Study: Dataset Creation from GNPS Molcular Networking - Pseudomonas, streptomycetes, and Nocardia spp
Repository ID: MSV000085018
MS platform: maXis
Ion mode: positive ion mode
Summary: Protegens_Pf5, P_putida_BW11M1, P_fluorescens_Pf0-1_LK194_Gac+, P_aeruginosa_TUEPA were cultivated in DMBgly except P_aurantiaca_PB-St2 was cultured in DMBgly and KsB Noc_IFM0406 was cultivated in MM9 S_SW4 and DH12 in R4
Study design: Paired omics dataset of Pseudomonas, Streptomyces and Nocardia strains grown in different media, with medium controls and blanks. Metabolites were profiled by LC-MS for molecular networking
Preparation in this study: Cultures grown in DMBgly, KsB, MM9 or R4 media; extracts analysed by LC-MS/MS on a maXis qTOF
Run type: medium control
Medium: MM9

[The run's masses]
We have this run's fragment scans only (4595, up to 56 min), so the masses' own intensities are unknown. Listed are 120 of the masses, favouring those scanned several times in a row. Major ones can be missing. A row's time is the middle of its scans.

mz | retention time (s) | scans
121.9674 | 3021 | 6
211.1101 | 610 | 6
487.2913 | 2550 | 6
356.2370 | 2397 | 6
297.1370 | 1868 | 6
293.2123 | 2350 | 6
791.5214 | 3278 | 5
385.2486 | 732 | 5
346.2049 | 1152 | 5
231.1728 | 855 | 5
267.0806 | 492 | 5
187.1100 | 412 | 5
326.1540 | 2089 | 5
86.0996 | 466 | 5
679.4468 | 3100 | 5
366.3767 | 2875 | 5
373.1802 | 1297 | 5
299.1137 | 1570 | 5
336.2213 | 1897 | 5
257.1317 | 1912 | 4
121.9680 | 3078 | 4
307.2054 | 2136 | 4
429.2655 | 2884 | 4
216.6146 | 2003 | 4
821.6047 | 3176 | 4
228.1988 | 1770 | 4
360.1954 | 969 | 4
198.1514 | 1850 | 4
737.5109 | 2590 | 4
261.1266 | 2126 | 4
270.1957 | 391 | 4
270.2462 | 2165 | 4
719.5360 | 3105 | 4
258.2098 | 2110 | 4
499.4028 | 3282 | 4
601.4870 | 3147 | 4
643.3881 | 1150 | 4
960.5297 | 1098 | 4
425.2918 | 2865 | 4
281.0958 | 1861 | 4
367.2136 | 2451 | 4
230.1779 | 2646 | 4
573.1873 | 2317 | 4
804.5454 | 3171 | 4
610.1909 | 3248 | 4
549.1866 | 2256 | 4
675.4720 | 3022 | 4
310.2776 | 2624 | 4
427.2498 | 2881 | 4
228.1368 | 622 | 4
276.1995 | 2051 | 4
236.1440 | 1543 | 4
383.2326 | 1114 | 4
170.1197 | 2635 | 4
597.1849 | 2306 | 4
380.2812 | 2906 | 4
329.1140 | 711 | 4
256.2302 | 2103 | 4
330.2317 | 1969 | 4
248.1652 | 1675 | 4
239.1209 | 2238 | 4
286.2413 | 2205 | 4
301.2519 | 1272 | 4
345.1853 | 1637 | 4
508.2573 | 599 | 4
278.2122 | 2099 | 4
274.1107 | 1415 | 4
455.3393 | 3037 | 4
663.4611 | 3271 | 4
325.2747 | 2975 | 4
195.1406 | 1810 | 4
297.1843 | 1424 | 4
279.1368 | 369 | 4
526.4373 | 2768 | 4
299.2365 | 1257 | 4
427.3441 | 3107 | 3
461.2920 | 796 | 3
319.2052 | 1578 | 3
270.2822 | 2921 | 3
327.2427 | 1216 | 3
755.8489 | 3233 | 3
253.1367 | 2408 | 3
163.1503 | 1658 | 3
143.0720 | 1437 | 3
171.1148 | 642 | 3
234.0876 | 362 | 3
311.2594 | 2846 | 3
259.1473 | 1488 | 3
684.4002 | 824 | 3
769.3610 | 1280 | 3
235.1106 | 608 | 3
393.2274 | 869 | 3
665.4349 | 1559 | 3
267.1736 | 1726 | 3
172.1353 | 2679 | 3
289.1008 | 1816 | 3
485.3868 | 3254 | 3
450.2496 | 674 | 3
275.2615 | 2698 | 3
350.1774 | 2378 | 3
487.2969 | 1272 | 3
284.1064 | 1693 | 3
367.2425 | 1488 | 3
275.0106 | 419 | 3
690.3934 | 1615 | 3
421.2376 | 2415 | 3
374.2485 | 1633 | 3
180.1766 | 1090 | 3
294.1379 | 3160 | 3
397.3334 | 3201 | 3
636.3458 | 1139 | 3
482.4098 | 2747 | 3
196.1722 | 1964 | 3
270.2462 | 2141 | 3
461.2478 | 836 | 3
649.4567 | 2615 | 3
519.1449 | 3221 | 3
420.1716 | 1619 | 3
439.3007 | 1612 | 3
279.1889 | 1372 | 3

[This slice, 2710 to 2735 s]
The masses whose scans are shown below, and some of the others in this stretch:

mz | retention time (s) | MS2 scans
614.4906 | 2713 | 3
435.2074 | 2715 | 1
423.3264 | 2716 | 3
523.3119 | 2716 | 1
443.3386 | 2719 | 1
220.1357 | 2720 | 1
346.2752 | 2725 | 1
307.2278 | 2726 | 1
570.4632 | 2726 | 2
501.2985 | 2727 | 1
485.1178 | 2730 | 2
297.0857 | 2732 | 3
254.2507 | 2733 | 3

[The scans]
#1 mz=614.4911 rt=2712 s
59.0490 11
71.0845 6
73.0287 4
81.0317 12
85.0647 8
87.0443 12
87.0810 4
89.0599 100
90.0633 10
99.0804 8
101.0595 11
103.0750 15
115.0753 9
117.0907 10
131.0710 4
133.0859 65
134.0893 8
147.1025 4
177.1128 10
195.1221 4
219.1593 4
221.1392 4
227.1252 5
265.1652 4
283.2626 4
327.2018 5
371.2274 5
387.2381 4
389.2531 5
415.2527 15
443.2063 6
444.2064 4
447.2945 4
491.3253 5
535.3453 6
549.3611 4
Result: Best ion formula, uncertain: C31H68NO10+. Estimated probability 0.61. Class: Organooxygen compounds.
Possible structures for C31H64O10 [M+NH4]+ (probability):
  0.14 CCCCCCCCCCCCCOCCOCCOCCOCCOCCOCCOCCOCCOCCO
  0.86 something else
Assigned peaks:
  m/z 59.0490 C3H7O+
  m/z 73.0287 C3H5O2+
  m/z 85.0647 C5H9O+
  m/z 87.0443 C4H7O2+
  m/z 87.0810 C5H11O+
  m/z 89.0599 C4H9O2+
  m/z 99.0804 C6H11O+
  m/z 101.0595 C5H9O2+
  m/z 103.0750 C5H11O2+
  m/z 115.0753 C6H11O2+
  m/z 117.0907 C6H13O2+
  m/z 131.0710 C6H11O3+
  m/z 133.0859 C6H13O3+
  m/z 147.1025 C7H15O3+
  m/z 177.1128 C8H17O4+
  m/z 195.1221 C8H19O5+
  m/z 219.1593 C11H23O4+
  m/z 221.1392 C10H21O5+
  m/z 327.2018 C14H31O8+
  m/z 371.2274 C16H35O9+
  m/z 415.2527 C18H39O10+

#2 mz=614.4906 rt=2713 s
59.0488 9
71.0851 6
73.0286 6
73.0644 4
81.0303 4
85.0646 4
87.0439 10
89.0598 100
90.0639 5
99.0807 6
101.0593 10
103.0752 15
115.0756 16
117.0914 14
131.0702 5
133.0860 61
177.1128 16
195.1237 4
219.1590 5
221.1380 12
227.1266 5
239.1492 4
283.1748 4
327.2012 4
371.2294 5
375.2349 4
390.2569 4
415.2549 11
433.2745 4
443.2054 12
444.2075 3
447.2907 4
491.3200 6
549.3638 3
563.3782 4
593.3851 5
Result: C31H68NO10+; most likely C31H64O10 as [M+NH4]+. No structure assigned. Estimated probability 0.75. Class: Organooxygen compounds.
Possible structures for C31H64O10 [M+NH4]+ (probability):
  0.21 CCCCCCCCCCCCCOCCOCCOCCOCCOCCOCCOCCOCCOCCO
  0.79 something else
Assigned peaks:
  m/z 59.0488 C3H7O+
  m/z 71.0851 C5H11+
  m/z 73.0286 C3H5O2+
  m/z 73.0644 C4H9O+
  m/z 87.0439 C4H7O2+
  m/z 89.0598 C4H9O2+
  m/z 99.0807 C6H11O+
  m/z 101.0593 C5H9O2+
  m/z 103.0752 C5H11O2+
  m/z 115.0756 C6H11O2+
  m/z 117.0914 C6H13O2+
  m/z 131.0702 C6H11O3+
  m/z 133.0860 C6H13O3+
  m/z 177.1128 C8H17O4+
  m/z 195.1237 C8H19O5+
  m/z 219.1590 C11H23O4+
  m/z 221.1380 C10H21O5+
  m/z 239.1492 C10H23O6+
  m/z 283.1748 C12H27O7+
  m/z 371.2294 C16H35O9+
  m/z 415.2549 C18H39O10+

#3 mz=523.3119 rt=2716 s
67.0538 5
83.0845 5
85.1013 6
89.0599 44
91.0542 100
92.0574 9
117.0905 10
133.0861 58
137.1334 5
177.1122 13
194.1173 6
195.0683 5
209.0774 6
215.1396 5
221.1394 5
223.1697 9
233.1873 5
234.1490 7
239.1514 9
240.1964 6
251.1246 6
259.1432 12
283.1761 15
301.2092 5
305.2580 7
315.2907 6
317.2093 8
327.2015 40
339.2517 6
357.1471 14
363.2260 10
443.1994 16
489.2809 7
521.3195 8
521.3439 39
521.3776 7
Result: By mass alone: 133.0861 C6H13O3+, 91.0542 C7H7+, 89.0599 C4H9O2+, 85.1013 C6H13+. Often a marker: 133.0861 (polyethylene glycol unit), 91.0542 (benzyl or tropylium), 89.0599 (polyethylene glycol unit); isomers are possible.

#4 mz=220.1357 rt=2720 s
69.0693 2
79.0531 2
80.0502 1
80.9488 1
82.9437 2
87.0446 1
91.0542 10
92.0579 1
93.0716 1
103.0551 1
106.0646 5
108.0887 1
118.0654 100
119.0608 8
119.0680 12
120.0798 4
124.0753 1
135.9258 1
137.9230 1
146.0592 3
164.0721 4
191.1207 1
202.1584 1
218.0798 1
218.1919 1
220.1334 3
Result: C13H18NO2+; most likely C13H17NO2 as [M+H]+. No structure assigned. Estimated probability 0.88.
Assigned peaks:
  m/z 91.0542 C7H7+
  m/z 106.0646 C7H8N+
  m/z 118.0654 C8H8N+
  m/z 220.1334 precursor

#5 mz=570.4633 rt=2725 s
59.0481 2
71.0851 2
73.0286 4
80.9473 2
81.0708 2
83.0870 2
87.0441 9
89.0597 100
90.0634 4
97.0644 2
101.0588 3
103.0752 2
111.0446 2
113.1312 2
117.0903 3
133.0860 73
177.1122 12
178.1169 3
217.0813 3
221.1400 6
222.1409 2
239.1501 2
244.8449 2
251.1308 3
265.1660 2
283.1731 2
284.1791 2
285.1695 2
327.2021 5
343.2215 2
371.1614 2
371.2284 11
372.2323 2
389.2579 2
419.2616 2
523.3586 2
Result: C29H64NO9+; most likely C29H60O9 as [M+NH4]+. No structure assigned. Estimated probability 0.94.
Possible structures for C29H60O9 [M+NH4]+ (probability):
  0.26 CCCCCCCCCCCC(C)OCCOCCOCCOCCOCCOCCOCCOCCO
  0.14 CCCCCCCCCCCCCOCCOCCOCCOCCOCCOCCOCCOCCO
  0.04 CCCCCCCCCCC(CC)OCCOCCOCCOCCOCCOCCOCCOCCO (in silico)
  0.03 CCCCCCC(CCCCCC)OCCOCCOCCOCCOCCOCCOCCOCCO (in silico)
  0.53 something else
Assigned peaks:
  m/z 87.0441 C4H7O2+
  m/z 89.0597 C4H9O2+
  m/z 133.0860 C6H13O3+
  m/z 177.1122 C8H17O4+
  m/z 327.2021 C14H31O8+
  m/z 371.2284 C16H35O9+

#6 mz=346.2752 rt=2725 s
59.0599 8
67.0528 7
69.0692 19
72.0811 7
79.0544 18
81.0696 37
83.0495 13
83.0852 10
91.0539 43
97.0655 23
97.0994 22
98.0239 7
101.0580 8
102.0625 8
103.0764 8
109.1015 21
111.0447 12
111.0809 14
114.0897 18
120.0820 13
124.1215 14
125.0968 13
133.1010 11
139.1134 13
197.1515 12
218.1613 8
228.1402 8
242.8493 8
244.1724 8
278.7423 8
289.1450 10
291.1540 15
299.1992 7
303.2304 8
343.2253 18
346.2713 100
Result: By mass alone: 133.1010 C10H13+, 125.0968 C8H13O+, 111.0809 C7H11O+, 111.0447 C6H7O2+, 109.1015 C8H13+, 98.0239 C4H4NO2+, 97.0655 C6H9O+, 91.0539 C7H7+, 83.0852 C6H11+, 83.0495 C5H7O+, 81.0696 C6H9+, 79.0544 C6H7+, 72.0811 C4H10N+, 59.0599 C2H7N2+. Often a marker: 91.0539 (benzyl or tropylium); isomers are possible.

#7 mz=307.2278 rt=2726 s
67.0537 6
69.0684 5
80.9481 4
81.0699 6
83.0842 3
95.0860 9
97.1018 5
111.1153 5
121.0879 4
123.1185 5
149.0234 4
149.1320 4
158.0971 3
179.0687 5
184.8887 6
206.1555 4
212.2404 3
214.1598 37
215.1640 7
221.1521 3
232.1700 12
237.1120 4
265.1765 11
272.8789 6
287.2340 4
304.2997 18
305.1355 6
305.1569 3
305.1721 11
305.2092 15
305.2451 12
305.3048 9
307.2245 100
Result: By mass alone: 149.1320 C11H17+, 97.1018 C7H13+, 95.0860 C7H11+, 81.0699 C6H9+, 67.0537 C5H7+.

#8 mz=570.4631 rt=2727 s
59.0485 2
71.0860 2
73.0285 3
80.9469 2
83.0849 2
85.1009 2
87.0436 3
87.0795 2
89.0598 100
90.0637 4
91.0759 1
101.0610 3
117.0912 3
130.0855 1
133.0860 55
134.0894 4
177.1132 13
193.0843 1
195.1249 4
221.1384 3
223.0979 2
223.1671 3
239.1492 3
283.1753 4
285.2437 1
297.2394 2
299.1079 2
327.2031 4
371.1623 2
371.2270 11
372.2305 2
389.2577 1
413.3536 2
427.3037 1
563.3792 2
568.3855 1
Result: C29H64NO9+; most likely C29H60O9 as [M+NH4]+. No structure assigned. Estimated probability 0.94. Class: Organooxygen compounds.
Possible structures for C29H60O9 [M+NH4]+ (probability):
  0.26 CCCCCCCCCCCC(C)OCCOCCOCCOCCOCCOCCOCCOCCO
  0.14 CCCCCCCCCCCCCOCCOCCOCCOCCOCCOCCOCCOCCO
  0.04 CCCCCCCCCCC(CC)OCCOCCOCCOCCOCCOCCOCCOCCO (in silico)
  0.03 CCCCCCC(CCCCCC)OCCOCCOCCOCCOCCOCCOCCOCCO (in silico)
  0.53 something else
Assigned peaks:
  m/z 89.0598 C4H9O2+
  m/z 133.0860 C6H13O3+
  m/z 177.1132 C8H17O4+
  m/z 371.2270 C16H35O9+

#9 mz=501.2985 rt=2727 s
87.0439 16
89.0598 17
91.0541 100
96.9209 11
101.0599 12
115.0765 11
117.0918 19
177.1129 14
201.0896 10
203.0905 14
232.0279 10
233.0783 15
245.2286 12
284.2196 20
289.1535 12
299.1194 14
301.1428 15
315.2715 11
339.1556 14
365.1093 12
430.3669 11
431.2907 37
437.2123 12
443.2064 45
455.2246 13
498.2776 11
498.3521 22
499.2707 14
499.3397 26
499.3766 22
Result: By mass alone: 101.0599 C5H9O2+, 91.0541 C7H7+, 89.0598 C4H9O2+, 87.0439 C4H7O2+. Often a marker: 91.0541 (benzyl or tropylium), 89.0598 (polyethylene glycol unit); isomers are possible.

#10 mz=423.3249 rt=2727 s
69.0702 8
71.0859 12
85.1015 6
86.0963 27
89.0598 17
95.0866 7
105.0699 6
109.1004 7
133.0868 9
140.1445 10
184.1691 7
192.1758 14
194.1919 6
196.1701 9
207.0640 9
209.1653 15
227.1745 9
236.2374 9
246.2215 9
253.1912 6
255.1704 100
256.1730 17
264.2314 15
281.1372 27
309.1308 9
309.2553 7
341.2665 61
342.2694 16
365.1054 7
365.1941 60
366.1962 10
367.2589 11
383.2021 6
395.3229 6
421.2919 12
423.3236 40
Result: Neutral losses: C4H8 to 367.2589. By mass alone: 105.0699 C8H9+, 89.0598 C4H9O2+, 86.0963 C5H12N+, 85.1015 C6H13+, 71.0859 C5H11+, 69.0702 C5H9+. Often a marker: 89.0598 (polyethylene glycol unit), 86.0963 (leucine or isoleucine immonium); isomers are possible.

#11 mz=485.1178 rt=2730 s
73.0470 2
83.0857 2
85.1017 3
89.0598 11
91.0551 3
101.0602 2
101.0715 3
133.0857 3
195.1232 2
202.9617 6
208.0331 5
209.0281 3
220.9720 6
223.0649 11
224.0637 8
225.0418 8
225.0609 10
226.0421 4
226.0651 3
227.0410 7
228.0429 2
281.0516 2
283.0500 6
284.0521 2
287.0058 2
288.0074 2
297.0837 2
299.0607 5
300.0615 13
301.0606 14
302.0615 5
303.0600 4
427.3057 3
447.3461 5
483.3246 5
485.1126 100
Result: By mass alone: 133.0857 C6H13O3+, 101.0715 C4H9N2O+, 101.0602 C5H9O2+, 89.0598 C4H9O2+, 85.1017 C6H13+, 83.0857 C6H11+. Often a marker: 133.0857 (polyethylene glycol unit), 89.0598 (polyethylene glycol unit); isomers are possible.

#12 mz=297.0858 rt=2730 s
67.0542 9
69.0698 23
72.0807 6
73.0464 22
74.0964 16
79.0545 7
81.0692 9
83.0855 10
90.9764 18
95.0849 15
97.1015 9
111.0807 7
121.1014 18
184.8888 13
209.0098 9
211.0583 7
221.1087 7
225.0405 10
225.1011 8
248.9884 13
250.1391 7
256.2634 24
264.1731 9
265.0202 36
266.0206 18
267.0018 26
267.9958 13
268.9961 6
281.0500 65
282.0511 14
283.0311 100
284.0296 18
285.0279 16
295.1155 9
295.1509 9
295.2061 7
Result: By mass alone: 111.0807 C7H11O+, 83.0855 C6H11+, 79.0545 C6H7+, 74.0964 C4H12N+, 72.0807 C4H10N+, 69.0698 C5H9+, 67.0542 C5H7+.

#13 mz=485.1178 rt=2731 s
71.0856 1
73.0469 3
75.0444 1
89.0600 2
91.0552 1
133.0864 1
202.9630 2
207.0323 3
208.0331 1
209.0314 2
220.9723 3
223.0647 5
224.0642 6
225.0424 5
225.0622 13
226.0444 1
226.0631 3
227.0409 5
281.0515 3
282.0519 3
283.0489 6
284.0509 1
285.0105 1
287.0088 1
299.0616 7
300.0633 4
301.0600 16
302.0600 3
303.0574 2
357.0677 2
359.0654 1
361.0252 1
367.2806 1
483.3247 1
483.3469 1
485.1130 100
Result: By mass alone: 133.0864 C6H13O3+, 89.0600 C4H9O2+, 75.0444 C3H7O2+, 71.0856 C5H11+.

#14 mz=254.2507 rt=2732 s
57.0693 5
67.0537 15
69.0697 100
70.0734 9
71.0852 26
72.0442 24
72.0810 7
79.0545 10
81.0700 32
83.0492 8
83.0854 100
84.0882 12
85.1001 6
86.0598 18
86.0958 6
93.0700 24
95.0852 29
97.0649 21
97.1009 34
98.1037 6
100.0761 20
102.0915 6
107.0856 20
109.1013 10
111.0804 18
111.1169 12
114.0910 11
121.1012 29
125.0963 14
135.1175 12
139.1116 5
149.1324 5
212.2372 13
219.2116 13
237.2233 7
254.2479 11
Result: C16H32NO+; most likely C16H31NO as [M+H]+. No structure assigned. Estimated probability 0.73. Class: Fatty Acyls.
Assigned peaks:
  m/z 57.0693 C4H9+
  m/z 67.0537 C5H7+
  m/z 69.0697 C5H9+
  m/z 71.0852 C5H11+
  m/z 72.0442 C3H6NO+
  m/z 72.0810 C4H10N+
  m/z 79.0545 C6H7+
  m/z 81.0700 C6H9+
  m/z 83.0492 C5H7O+
  m/z 83.0854 C6H11+
  m/z 86.0598 C4H8NO+
  m/z 86.0958 C5H12N+
  m/z 93.0700 C7H9+
  m/z 95.0852 C7H11+
  m/z 97.0649 C6H9O+
  m/z 97.1009 C7H13+
  m/z 100.0761 C5H10NO+
  m/z 102.0915 C5H12NO+
  m/z 107.0856 C8H11+
  m/z 109.1013 C8H13+
  m/z 111.0804 C7H11O+
  m/z 111.1169 C8H15+
  m/z 114.0910 C6H12NO+
  m/z 121.1012 C9H13+
  m/z 125.0963 C8H13O+
  m/z 135.1175 C10H15+
  m/z 139.1116 C9H15O+
  m/z 212.2372 C14H30N+ loss of C2H2O
  m/z 219.2116 C16H27+ loss of H2O + NH3
  m/z 254.2479 precursor

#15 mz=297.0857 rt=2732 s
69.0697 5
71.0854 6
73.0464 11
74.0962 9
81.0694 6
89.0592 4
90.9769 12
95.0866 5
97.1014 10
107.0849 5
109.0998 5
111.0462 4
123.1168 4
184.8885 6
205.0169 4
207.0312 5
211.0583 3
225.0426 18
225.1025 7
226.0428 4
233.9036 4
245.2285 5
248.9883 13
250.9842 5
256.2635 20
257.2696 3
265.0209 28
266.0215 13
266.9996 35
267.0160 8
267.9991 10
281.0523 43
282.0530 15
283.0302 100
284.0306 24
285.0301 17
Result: By mass alone: 81.0694 C6H9+, 74.0962 C4H12N+, 71.0854 C5H11+.

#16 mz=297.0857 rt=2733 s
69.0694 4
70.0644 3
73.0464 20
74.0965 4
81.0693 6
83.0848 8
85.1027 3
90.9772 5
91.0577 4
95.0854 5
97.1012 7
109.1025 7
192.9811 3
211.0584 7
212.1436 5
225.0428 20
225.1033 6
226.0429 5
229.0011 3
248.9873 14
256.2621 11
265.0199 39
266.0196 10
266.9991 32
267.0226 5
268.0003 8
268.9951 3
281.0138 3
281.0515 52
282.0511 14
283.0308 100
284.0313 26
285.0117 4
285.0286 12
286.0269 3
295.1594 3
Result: By mass alone: 95.0854 C7H11+, 81.0693 C6H9+.

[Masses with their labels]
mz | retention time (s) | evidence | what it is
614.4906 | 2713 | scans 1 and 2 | probably C31H64O10 [M+NH4]+
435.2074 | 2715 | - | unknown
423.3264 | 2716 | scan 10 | unknown
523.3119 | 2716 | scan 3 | unknown
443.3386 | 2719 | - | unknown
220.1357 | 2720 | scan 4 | probably C13H17NO2 [M+H]+
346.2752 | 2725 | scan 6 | unknown
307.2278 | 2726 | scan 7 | unknown
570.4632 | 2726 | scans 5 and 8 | probably C29H60O9 [M+NH4]+
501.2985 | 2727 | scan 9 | unknown
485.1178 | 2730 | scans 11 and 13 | unknown
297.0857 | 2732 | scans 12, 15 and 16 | unknown
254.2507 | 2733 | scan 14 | probably C16H31NO [M+H]+